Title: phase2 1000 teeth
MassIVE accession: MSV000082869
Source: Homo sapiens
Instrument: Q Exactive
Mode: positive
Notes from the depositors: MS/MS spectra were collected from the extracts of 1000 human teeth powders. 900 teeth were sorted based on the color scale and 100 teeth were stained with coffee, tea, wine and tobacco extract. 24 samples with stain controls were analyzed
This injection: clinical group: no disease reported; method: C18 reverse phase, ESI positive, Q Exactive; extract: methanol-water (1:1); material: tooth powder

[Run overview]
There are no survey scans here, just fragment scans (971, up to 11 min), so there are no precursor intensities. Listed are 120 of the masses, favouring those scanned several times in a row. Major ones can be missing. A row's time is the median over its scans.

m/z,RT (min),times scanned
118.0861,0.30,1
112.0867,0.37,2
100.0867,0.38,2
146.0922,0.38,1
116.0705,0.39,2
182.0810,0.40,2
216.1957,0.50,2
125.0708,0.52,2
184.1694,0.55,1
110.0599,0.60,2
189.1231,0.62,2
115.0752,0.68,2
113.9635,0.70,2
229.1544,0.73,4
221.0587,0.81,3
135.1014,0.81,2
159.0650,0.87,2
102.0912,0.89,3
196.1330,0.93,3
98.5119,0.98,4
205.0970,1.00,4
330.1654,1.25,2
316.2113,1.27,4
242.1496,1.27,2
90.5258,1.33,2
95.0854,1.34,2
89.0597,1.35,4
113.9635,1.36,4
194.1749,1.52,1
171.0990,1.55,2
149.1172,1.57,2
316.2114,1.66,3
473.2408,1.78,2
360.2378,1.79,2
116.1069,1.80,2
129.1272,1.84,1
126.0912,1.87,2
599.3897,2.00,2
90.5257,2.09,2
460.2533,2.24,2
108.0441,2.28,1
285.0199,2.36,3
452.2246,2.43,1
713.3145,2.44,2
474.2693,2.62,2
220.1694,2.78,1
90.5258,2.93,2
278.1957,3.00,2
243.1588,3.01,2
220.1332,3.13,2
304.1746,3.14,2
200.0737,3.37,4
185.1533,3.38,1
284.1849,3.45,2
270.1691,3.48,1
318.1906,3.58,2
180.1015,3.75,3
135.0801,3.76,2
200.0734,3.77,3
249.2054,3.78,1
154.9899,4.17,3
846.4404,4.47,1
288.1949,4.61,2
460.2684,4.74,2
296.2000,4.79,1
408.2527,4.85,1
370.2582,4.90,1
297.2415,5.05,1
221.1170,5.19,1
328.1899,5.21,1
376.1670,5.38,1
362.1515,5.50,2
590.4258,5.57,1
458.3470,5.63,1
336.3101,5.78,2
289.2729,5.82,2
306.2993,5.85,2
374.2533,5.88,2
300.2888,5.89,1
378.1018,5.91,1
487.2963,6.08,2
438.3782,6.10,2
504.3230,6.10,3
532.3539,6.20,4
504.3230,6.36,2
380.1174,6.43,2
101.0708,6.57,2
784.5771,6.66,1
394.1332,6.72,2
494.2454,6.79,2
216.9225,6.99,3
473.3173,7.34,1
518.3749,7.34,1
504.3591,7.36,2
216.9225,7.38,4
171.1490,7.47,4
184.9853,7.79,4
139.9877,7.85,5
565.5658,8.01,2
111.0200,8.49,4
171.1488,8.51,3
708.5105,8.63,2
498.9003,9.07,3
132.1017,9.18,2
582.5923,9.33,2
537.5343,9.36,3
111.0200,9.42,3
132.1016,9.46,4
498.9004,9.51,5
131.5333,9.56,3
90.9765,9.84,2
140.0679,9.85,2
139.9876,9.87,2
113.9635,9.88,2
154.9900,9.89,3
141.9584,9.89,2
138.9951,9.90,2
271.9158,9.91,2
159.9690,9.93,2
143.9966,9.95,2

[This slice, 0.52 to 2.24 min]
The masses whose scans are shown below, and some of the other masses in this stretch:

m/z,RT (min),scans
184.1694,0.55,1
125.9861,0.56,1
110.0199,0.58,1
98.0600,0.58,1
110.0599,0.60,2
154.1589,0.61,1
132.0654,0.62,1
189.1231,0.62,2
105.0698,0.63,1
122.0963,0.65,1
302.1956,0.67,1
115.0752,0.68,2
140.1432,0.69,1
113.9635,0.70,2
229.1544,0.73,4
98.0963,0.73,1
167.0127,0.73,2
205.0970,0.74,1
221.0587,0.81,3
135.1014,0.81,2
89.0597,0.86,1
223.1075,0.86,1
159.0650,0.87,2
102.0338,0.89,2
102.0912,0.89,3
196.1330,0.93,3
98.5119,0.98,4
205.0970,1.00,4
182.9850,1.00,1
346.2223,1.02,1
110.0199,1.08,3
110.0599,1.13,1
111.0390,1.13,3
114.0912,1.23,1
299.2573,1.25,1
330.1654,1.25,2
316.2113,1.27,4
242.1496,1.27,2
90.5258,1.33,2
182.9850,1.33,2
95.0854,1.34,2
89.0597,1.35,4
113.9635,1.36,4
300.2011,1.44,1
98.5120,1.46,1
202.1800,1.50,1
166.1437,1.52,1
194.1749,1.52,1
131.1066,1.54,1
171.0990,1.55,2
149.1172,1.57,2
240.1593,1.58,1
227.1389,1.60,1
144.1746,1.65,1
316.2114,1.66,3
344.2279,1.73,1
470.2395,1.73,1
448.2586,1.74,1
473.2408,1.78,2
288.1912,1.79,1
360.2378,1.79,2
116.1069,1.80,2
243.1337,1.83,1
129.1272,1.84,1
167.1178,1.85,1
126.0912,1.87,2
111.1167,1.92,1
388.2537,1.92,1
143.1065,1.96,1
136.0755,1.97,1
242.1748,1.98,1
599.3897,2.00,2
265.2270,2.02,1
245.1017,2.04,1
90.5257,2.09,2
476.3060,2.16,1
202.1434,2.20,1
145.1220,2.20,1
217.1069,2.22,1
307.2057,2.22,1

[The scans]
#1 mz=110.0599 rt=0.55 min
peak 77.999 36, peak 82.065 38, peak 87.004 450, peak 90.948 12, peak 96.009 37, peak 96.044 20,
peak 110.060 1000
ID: Ion formula probably C6H8NO+.

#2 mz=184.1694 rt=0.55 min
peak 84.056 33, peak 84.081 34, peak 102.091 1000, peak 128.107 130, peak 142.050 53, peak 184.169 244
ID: Ion C11H22NO+, likely [M+H]+ of C11H21NO; structure open. (p = 0.85).
Assigned peaks: 102.091 C5H12NO+ (loss of C6H10); 128.107 C7H14NO+ (loss of C4H8); 184.169 precursor

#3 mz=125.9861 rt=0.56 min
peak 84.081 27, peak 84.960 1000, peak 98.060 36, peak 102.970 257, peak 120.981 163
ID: Probably not a sample metabolite as such: calcium adduct ion, CaC3H4NO2+. (p = 0.65)

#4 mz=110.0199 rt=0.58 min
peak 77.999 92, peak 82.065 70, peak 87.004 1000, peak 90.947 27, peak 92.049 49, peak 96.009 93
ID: Likely inorganic or metal-containing ion. A better scan would help confirm this. (p = 0.90)

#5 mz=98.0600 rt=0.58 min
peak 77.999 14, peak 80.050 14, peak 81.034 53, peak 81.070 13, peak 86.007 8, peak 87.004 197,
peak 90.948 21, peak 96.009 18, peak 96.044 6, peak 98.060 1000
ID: The ion is C5H8NO+.

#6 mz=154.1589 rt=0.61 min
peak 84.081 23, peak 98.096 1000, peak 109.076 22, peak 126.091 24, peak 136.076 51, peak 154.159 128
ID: Ion C10H20N+, likely [M+H]+ of C10H19N; structure open. (p = 0.76).
Assigned peaks: 98.096 C6H12N+ (loss of C4H8); 154.159 precursor

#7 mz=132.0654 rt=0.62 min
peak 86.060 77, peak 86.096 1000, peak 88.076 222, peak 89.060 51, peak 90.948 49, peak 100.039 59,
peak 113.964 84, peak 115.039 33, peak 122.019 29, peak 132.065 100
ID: Ion C5H10NO3+, likely [M+H]+ of C5H9NO3; structure open. Much of the strong signal is not assigned to this ion.

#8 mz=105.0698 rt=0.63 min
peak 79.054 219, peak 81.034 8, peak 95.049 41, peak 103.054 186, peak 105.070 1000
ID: The ion is C8H9+.

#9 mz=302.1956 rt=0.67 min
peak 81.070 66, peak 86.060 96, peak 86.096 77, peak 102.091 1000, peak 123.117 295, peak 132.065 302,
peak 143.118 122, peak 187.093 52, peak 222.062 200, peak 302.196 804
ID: [M+H]+ of C15H27NO5; best candidate, uncertain: CC1(C)CC(OC(=O)CCC(=O)O)CC(C)(C)N1CCO. (p = 0.56).
Structure candidates for C15H27NO5 [M+H]+, most likely first: CC1(C)CC(OC(=O)CCC(=O)O)CC(C)(C)N1CCO (0.56); CC1(C)CC(O)CC(C)(C)N1CCOC(=O)CCC(=O)O (0.07); CCON1C(C)(C)CC(OC(=O)CCC(=O)O)CC1(C)C (0.03); other (0.34)
Assigned peaks: 81.070 C6H9+; 86.060 C4H8NO+; 86.096 C5H12N+; 102.091 C5H12NO+; 123.117 C9H15+; 132.065 C5H10NO3+; 302.196 precursor

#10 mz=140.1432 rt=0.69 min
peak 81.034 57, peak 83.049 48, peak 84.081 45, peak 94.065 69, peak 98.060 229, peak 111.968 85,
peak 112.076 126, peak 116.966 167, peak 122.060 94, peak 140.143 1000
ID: Ion formula probably C9H18N+. The call may need more than this one scan.

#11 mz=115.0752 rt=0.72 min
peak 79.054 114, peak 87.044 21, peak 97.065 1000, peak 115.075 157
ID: Ion C6H11O2+, likely [M+H]+ of C6H10O2; structure open. (p = 0.95).
Structure candidates for C6H10O2 [M+H]+, most likely first: 3-hexenoic acid, CCC=CCC(=O)O (0.19); 5-Hexanolide, CC1CCCC(=O)O1 (0.06); Hexane-2,5-dione, CC(=O)CCC(C)=O (0.06); 4-Methyl-2-pentenoic acid, CC(C)C=CC(=O)O (0.05); Cyclopentanecarboxylic acid, O=C(O)C1CCCC1 (0.04); other (0.60)
Assigned peaks: 79.054 C6H7+ (loss of 2 H2O); 97.065 C6H9O+ (loss of H2O); 115.075 precursor

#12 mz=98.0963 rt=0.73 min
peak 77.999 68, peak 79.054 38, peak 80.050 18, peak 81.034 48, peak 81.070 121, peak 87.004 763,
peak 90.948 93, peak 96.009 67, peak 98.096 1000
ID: Ion formula probably C6H12N+.

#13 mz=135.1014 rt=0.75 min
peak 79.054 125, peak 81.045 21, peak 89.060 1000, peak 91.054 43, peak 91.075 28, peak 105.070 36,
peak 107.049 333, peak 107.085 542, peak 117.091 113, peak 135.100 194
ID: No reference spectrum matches. No formula scored well. Neutral losses: H2O to 117.091, C2H6O to 89.060. Low-mass fragments fit 117.091 C6H13O2+, 89.060 C4H9O2+.

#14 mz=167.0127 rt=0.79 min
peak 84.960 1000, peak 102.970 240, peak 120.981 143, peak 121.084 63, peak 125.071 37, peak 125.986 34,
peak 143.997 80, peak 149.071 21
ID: Likely inorganic or metal-containing ion. (p = 0.80)

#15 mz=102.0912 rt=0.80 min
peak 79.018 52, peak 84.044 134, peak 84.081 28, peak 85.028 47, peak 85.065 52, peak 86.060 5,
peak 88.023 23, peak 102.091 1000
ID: The ion is C5H12NO+.

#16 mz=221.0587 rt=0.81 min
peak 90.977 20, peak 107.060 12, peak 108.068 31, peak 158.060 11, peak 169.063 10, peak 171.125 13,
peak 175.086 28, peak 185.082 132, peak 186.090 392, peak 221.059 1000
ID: Ion C10H10ClN4+, likely [M+H]+ of C10H9ClN4; structure open. (p = 0.76).
Structure candidates for C10H9ClN4 [M+H]+, most likely first: 4-N-(6-chloropyridazin-3-yl)benzene-1,4-diamine, Nc1ccc(Nc2ccc(Cl)nn2)cc1 (0.22); Nc1ccc(Nc2nccc(Cl)n2)cc1 (in silico) (0.03); other (0.75)
Assigned peaks: 185.082 C10H9N4+ (loss of HCl); 186.090 C10H10N4+•; 221.059 precursor

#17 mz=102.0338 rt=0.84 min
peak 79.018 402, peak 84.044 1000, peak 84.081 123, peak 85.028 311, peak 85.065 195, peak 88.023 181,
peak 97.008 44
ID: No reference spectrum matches. No formula scored well.

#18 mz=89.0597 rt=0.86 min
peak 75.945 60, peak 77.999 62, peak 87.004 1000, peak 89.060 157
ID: The ion is C4H9O2+. A better scan would help confirm this.

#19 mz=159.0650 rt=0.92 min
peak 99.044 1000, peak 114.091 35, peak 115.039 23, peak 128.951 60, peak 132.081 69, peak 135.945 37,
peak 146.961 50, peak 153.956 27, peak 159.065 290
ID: Ion formula probably C7H11O4+. (p = 0.53).
Assigned peaks: 99.044 C5H7O2+ (loss of C2H4O2); 159.065 precursor

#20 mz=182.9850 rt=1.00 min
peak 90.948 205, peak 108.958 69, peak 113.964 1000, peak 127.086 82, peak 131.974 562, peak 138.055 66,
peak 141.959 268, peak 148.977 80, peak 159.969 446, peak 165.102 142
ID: Probably not a sample metabolite as such: iron adduct ion, FeC5H7N2O2+. (p = 0.91)

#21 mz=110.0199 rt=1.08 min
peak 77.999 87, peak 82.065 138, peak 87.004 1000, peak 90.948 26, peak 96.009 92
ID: Likely inorganic or metal-containing ion. A better scan would help confirm this. (p = 0.90)

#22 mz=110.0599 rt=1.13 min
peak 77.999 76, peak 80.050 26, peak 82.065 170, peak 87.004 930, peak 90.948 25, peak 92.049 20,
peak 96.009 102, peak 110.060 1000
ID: Ion formula probably C6H8NO+.

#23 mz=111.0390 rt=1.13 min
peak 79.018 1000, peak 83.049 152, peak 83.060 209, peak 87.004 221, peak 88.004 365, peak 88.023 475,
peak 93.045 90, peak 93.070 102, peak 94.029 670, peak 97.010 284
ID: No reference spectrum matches. No formula scored well.

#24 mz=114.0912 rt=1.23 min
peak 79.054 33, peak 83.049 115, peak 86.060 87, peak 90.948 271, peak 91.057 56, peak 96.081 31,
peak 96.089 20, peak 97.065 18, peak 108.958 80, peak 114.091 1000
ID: The ion is C6H12NO+.

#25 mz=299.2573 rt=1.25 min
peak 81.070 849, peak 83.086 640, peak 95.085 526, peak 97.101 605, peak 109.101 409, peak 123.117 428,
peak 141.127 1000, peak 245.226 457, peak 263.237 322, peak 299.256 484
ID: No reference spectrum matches. No formula scored well. Neutral losses: 2 H2O to 263.237, 3 H2O to 245.226. Low-mass fragments fit 141.127 C9H17O+, 123.117 C9H15+, 109.101 C8H13+, 97.101 C7H13+, 95.085 C7H11+, 83.086 C6H11+, 81.070 C6H9+.

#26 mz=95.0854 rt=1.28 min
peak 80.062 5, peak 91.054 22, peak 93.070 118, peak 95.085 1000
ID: The ion is C7H11+.

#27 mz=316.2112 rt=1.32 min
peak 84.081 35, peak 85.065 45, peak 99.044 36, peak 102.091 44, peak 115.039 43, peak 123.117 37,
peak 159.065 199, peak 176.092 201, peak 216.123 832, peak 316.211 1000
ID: [M+H]+ of C16H29NO5; best candidate, uncertain: COC(=O)CCC(=O)OCCN1C(C)(C)CC(O)CC1(C)C. (p = 0.66).
Structure candidates for C16H29NO5 [M+H]+, most likely first: COC(=O)CCC(=O)OCCN1C(C)(C)CC(O)CC1(C)C (0.66); C=C(CC(=O)OC)OOCCN1C(C)(C)CC(O)CC1(C)C (0.06); COC(=O)CCC(=O)OCCN1C(C)(C)CCC(O)C1(C)C (0.03); other (0.25)
Assigned peaks: 84.081 C5H10N+; 85.065 C5H9O+; 99.044 C5H7O2+; 102.091 C5H12NO+; 115.039 C5H7O3+; 123.117 C9H15+; 159.065 C7H11O4+; 176.092 C7H14NO4+; 216.123 C10H18NO4+; 316.211 precursor

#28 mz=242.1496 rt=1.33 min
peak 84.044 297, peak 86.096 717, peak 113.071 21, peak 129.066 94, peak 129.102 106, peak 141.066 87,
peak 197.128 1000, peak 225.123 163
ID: [M+H]+ of C11H19N3O3; a weak lead is CC(C)CC1NC(=O)C(CCC(N)=O)NC1=O or something close to it. (p = 0.63).
Assigned peaks: 84.044 C4H6NO+; 86.096 C5H12N+; 129.066 C5H9N2O2+; 129.102 C6H13N2O+; 141.066 C6H9N2O2+; 197.128 C10H17N2O2+ (loss of CH3NO); 225.123 C11H17N2O3+ (loss of NH3)

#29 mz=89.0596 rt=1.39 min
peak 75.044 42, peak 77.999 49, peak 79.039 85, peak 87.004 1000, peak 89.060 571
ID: The ion is C4H9O2+. A better scan would help confirm this.

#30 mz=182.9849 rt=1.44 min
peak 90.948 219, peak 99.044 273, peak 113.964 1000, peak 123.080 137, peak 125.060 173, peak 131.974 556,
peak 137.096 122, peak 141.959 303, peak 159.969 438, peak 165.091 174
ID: Probably not a sample metabolite as such: iron adduct ion, FeC5H7N2O2+. A better scan would help confirm this. (p = 0.92)

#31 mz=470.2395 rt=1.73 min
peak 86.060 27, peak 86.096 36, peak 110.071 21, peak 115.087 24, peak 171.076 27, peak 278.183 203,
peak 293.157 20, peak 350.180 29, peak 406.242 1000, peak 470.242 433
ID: Ion C19H37N5NaO5S+, likely [M+Na]+ of C19H37N5O5S; structure open. (p = 0.91).
Assigned peaks: 406.242 C18H33N5NaO4+ (loss of CH4OS); 470.242 precursor

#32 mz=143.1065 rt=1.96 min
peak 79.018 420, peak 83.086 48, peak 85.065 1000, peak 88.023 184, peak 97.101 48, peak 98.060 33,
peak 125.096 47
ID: The ion is C8H15O2+. (p = 1.00).
Structure candidates for C8H14O2 [M+H]+, most likely first: 6-Methylheptan-2,4-dione, CC(=O)CC(=O)CC(C)C (0.07); 4-methylheptane-2,6-dione, CC(=O)CC(C)CC(C)=O (0.04); other (0.89)
Assigned peaks: 83.086 C6H11+ (loss of C2H4O2); 85.065 C5H9O+ (loss of C3H6O); 97.101 C7H13+ (loss of CH2O2); 125.096 C8H13O+ (loss of H2O)

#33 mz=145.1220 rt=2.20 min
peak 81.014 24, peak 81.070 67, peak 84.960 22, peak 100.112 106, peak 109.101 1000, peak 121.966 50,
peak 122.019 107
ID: Ion C8H17O2+, likely [M+H]+ of C8H16O2; structure open. (p = 0.95). Class: Organooxygen compounds.
Assigned peaks: 81.070 C6H9+; 109.101 C8H13+ (loss of 2 H2O)

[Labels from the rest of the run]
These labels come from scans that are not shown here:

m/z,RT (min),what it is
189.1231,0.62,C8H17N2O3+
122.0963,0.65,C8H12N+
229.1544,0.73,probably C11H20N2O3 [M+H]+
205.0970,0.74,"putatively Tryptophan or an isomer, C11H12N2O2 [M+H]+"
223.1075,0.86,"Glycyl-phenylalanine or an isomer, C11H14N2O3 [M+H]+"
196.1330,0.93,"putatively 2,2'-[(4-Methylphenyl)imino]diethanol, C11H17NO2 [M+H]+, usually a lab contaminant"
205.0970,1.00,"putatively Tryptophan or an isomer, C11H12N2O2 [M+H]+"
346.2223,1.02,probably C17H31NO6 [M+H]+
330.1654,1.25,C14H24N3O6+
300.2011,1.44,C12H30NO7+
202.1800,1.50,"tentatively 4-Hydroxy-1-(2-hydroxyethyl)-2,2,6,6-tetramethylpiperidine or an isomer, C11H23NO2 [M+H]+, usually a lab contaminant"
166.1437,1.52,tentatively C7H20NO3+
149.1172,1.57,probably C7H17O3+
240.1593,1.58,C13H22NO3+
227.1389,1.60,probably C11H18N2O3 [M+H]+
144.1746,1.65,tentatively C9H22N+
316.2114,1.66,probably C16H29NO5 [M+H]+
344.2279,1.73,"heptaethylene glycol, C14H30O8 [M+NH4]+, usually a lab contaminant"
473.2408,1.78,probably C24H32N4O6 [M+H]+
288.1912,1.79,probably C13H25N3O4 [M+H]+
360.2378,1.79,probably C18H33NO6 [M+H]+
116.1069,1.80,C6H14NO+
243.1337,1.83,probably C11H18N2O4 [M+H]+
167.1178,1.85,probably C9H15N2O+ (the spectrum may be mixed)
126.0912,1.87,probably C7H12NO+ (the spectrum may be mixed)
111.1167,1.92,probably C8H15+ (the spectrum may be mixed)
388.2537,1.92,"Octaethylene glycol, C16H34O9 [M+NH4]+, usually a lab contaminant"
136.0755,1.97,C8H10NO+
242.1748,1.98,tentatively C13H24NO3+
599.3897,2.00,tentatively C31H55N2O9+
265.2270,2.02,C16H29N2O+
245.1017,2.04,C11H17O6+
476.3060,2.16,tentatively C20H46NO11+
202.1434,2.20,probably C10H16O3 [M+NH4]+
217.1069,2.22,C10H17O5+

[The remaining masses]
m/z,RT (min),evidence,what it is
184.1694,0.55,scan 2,probably C11H21NO [M+H]+
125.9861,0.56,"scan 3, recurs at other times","probably a calcium adduct ion (perhaps background, or a peak's tail)"
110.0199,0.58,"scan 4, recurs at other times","probably an inorganic or metal-containing ion (perhaps background, or a peak's tail)"
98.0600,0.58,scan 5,probably C5H8NO+
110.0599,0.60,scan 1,tentatively C6H8NO+
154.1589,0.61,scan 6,probably C10H19N [M+H]+
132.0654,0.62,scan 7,probably C5H9NO3 [M+H]+ (the spectrum may be mixed)
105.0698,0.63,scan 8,probably C8H9+
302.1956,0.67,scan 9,"tentatively CC1(C)CC(OC(=O)CCC(=O)O)CC(C)(C)N1CCO, C15H27NO5 [M+H]+, usually a lab contaminant"
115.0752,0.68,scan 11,probably C6H10O2 [M+H]+
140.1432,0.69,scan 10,tentatively C9H18N+
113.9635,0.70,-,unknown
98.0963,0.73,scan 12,tentatively C6H12N+
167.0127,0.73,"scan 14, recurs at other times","probably an inorganic or metal-containing ion (perhaps background, or a peak's tail)"
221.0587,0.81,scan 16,probably C10H9ClN4 [M+H]+
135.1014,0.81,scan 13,unknown
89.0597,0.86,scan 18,probably C4H9O2+
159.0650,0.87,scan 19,tentatively C7H11O4+
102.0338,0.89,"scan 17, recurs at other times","unknown (perhaps background, or a peak's tail)"
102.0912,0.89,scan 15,probably C5H12NO+
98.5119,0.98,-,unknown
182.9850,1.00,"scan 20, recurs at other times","probably an iron adduct ion (perhaps background, or a peak's tail)"
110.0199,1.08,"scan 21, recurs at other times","probably an inorganic or metal-containing ion (perhaps background, or a peak's tail)"
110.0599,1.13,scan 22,tentatively C6H8NO+
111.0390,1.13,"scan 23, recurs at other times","unknown (perhaps background, or a peak's tail)"
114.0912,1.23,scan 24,probably C6H12NO+
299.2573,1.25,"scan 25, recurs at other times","unknown (perhaps background, or a peak's tail)"
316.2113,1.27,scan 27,"tentatively COC(=O)CCC(=O)OCCN1C(C)(C)CC(O)CC1(C)C, C16H29NO5 [M+H]+, usually a lab contaminant"
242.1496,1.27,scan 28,"tentatively CC(C)CC1NC(=O)C(CCC(N)=O)NC1=O or an isomer, C11H19N3O3 [M+H]+"
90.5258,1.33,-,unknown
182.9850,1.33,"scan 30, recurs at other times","probably an iron adduct ion (perhaps background, or a peak's tail)"
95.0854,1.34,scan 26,probably C7H11+
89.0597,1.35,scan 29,probably C4H9O2+
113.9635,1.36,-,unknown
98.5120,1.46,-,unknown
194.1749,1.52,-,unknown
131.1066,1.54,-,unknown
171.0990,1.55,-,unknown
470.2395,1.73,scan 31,probably C19H37N5O5S [M+Na]+
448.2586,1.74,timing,probably [M+H]+ of the molecule that gives 470.2395 (C19H37N5O5S)
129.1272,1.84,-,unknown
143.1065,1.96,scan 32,C8H15O2+
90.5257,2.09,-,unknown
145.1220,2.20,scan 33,probably C8H16O2 [M+H]+
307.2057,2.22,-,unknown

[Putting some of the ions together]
- At 1.73 min, 2 masses probably come from one molecule, C19H37N5O5S: 470.2395 [M+Na]+ and 448.2586 [M+H]+.